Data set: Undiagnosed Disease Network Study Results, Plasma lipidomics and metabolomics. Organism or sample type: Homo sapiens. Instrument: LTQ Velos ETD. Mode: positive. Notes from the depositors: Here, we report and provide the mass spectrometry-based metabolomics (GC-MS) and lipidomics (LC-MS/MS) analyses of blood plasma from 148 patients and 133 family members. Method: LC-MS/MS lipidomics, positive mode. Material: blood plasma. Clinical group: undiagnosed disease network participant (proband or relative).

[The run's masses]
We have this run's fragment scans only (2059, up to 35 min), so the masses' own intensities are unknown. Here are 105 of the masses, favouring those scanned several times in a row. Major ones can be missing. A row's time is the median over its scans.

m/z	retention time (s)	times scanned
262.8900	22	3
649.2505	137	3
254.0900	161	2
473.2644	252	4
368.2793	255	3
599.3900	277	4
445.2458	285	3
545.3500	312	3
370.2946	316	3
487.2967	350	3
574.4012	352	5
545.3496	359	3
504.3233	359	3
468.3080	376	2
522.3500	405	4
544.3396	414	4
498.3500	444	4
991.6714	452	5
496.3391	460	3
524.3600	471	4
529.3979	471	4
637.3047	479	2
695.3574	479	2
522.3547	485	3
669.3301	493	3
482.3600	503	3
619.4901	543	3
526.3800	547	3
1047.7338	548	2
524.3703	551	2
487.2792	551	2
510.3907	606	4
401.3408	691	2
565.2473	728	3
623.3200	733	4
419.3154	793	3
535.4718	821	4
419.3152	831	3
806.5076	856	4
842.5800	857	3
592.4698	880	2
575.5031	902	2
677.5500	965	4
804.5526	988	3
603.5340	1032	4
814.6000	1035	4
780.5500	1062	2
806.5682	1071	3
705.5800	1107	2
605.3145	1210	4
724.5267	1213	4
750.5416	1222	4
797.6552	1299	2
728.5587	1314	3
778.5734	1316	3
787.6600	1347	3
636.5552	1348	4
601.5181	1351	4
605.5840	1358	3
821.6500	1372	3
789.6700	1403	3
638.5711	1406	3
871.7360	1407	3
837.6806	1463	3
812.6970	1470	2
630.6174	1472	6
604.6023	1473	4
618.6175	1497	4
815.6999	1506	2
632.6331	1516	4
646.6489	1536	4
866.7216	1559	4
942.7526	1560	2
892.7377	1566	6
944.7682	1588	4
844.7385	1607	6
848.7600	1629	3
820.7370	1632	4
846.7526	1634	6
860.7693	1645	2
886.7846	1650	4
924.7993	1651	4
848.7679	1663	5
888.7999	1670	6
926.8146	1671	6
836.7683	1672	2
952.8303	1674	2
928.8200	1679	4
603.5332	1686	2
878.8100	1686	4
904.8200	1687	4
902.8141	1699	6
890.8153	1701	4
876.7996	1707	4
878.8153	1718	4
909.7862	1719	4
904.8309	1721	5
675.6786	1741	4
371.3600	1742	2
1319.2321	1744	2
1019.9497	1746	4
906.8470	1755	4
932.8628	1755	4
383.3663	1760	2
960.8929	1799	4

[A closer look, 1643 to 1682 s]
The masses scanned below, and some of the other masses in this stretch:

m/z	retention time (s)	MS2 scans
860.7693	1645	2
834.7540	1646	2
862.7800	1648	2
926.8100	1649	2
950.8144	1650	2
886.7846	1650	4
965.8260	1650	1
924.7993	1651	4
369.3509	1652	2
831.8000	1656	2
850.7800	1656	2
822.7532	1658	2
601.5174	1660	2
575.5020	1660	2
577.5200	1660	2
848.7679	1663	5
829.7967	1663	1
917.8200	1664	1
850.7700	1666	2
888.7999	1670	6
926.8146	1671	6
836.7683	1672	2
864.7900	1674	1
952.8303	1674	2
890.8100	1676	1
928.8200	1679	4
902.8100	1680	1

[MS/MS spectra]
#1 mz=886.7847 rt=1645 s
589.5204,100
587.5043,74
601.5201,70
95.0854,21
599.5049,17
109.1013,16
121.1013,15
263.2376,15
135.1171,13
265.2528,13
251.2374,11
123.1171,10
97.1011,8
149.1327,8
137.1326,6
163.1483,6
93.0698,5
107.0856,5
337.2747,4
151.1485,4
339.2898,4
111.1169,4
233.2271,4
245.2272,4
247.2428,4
[M+NH4]+ of TG 53:4, C56H100O6 (rule-based lipid annotation).

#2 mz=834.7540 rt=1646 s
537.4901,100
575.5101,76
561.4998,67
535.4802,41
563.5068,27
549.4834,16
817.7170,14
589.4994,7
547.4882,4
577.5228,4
Ion formula C52H100NO6+; adduct and structure open.

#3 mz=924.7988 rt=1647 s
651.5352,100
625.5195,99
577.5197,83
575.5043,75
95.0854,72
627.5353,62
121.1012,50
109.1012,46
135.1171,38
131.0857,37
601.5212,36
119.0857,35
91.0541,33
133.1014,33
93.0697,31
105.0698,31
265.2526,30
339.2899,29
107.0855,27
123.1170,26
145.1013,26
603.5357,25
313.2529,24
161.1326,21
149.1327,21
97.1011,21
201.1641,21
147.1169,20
triacylglycerol; TG 56:6; C59H102O6; [M+NH4]+. Only the total of carbons and double bonds is known.

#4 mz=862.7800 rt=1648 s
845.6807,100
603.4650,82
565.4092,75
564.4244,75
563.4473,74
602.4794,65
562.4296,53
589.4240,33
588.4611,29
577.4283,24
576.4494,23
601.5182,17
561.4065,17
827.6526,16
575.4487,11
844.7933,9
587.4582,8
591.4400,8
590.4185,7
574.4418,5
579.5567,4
Best ion formula, uncertain: C54H102NO6+. The selected precursor is its M+2 isotope peak.

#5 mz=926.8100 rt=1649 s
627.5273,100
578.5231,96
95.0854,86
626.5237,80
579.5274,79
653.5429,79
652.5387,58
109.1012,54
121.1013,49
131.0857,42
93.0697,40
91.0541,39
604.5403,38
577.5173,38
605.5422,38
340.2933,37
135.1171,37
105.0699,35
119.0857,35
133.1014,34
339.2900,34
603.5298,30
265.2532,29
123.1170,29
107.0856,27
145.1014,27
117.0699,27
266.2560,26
Ion formula C59H106NO6+; adduct and structure open. The selected precursor is its M+2 isotope peak.

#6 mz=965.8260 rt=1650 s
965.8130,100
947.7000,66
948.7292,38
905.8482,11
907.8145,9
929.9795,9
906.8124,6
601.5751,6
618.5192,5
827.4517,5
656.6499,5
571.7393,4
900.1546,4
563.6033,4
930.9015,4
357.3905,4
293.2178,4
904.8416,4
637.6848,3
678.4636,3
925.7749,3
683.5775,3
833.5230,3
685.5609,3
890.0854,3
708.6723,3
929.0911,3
Best ion formula, uncertain: C61H109N2O6+. This ion alone may not settle the call.

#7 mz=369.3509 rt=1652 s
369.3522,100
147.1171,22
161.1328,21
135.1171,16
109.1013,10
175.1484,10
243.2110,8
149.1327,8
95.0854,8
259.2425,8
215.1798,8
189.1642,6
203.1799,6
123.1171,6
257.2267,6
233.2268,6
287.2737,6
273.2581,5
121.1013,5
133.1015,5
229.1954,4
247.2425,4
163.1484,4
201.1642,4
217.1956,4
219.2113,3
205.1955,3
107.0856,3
Ion formula C27H45+; adduct and structure open. Class: Steroids and steroid derivatives.

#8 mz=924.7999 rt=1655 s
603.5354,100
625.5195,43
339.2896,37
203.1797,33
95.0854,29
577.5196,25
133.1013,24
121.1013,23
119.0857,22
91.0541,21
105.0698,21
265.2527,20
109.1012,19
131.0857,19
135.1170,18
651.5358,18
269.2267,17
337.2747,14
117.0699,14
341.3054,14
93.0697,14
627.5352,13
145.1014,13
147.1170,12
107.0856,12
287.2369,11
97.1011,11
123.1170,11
Lipid: TG 56:6 (C59H102O6, [M+NH4]+).

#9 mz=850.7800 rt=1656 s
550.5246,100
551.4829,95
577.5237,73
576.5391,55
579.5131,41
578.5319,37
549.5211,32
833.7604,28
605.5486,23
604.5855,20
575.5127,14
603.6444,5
Best ion formula, uncertain: C53H102NO6+. The selected precursor is its M+2 isotope peak.

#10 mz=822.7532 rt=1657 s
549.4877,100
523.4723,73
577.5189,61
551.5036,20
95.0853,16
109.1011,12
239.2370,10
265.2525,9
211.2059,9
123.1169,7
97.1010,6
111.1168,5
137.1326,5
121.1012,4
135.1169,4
triacylglycerol; TG 48:1; C51H96O6; [M+NH4]+.

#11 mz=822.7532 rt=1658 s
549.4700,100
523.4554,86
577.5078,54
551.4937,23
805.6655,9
Best ion formula, uncertain: C51H100NO6+.

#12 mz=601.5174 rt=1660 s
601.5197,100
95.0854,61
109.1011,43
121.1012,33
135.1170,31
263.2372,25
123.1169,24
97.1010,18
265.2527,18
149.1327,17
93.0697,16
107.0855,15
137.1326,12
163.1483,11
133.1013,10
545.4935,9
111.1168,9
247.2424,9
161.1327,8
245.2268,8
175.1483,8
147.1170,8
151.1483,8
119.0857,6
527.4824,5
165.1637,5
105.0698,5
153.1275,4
Likely formula C39H70O5 ([M+H-H2O]+, ion C39H69O4+).

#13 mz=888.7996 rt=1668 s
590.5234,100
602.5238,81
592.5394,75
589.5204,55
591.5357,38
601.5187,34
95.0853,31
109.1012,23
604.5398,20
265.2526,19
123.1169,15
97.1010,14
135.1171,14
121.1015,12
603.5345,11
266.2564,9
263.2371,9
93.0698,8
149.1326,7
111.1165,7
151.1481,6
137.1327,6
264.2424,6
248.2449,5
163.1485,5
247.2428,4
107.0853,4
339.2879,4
triacylglycerol; TG 53:3; C56H102O6; [M+NH4]+.

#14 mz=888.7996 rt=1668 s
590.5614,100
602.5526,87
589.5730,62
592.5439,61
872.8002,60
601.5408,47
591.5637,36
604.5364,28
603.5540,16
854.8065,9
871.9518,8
Best ion formula, uncertain: C56H106NO6+.

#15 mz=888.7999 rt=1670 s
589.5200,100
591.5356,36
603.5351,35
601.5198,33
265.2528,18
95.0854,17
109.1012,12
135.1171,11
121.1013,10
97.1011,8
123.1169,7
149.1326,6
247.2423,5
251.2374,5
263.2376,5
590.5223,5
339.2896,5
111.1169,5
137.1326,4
Level 3: TG 53:3 | C56H102O6 | [M+NH4]+.

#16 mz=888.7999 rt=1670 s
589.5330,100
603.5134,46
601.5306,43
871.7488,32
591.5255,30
Ion formula C56H106NO6+; adduct and structure open.

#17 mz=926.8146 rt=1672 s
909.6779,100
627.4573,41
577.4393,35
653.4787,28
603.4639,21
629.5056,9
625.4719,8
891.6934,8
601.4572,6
Best ion formula, uncertain: C59H108NO6+. This scan alone may not settle the call. Some main peaks are unassigned, so the spectrum may be mixed.

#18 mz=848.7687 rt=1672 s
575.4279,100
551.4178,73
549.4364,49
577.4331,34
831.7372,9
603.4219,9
Ion formula C53H102NO6+; adduct and structure open. This scan alone may not settle the call. Some main peaks are unassigned, so the spectrum may be mixed.

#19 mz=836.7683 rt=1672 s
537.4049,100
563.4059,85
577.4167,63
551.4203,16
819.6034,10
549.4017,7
Ion formula C52H102NO6+; adduct and structure open. This scan alone may not settle the call. Some main peaks are unassigned, so the spectrum may be mixed.

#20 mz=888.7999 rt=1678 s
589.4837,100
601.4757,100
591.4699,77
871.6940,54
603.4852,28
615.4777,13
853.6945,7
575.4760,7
Ion formula C56H106NO6+; adduct and structure open. This scan alone may not settle the call. Some main peaks are unassigned, so the spectrum may be mixed.

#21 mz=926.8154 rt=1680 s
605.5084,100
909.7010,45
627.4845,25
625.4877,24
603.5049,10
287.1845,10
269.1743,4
Best ion formula, uncertain: C59H108NO6+.

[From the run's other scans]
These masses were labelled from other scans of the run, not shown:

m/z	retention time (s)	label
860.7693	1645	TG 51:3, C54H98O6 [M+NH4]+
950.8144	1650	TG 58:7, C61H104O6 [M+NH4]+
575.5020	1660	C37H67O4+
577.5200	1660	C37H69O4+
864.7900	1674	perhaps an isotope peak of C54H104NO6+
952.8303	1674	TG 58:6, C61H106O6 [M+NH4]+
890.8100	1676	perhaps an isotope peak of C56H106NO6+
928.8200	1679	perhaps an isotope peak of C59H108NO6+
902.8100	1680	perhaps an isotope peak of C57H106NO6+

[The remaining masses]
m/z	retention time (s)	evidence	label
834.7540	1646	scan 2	C52H100NO6+
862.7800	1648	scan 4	perhaps an isotope peak of C54H102NO6+
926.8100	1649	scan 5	perhaps an isotope peak of C59H106NO6+
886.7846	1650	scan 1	TG 53:4, C56H100O6 [M+NH4]+
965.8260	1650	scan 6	tentatively C61H109N2O6+
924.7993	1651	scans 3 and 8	TG 56:6, C59H102O6 [M+NH4]+
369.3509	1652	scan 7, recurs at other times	C27H45+ (perhaps background, or a peak's tail)
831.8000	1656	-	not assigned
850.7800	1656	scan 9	perhaps an isotope peak of C53H102NO6+
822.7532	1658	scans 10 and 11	TG 48:1, C51H96O6 [M+NH4]+
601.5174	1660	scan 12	probably C39H70O5 [M+H-H2O]+
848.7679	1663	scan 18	probably C53H102NO6+ (the spectrum may be mixed)
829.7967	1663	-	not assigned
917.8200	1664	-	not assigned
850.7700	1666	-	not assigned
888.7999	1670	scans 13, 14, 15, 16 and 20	TG 53:3, C56H102O6 [M+NH4]+
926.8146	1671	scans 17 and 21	tentatively C59H108NO6+ (the spectrum may be mixed)
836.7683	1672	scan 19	probably C52H102NO6+ (the spectrum may be mixed)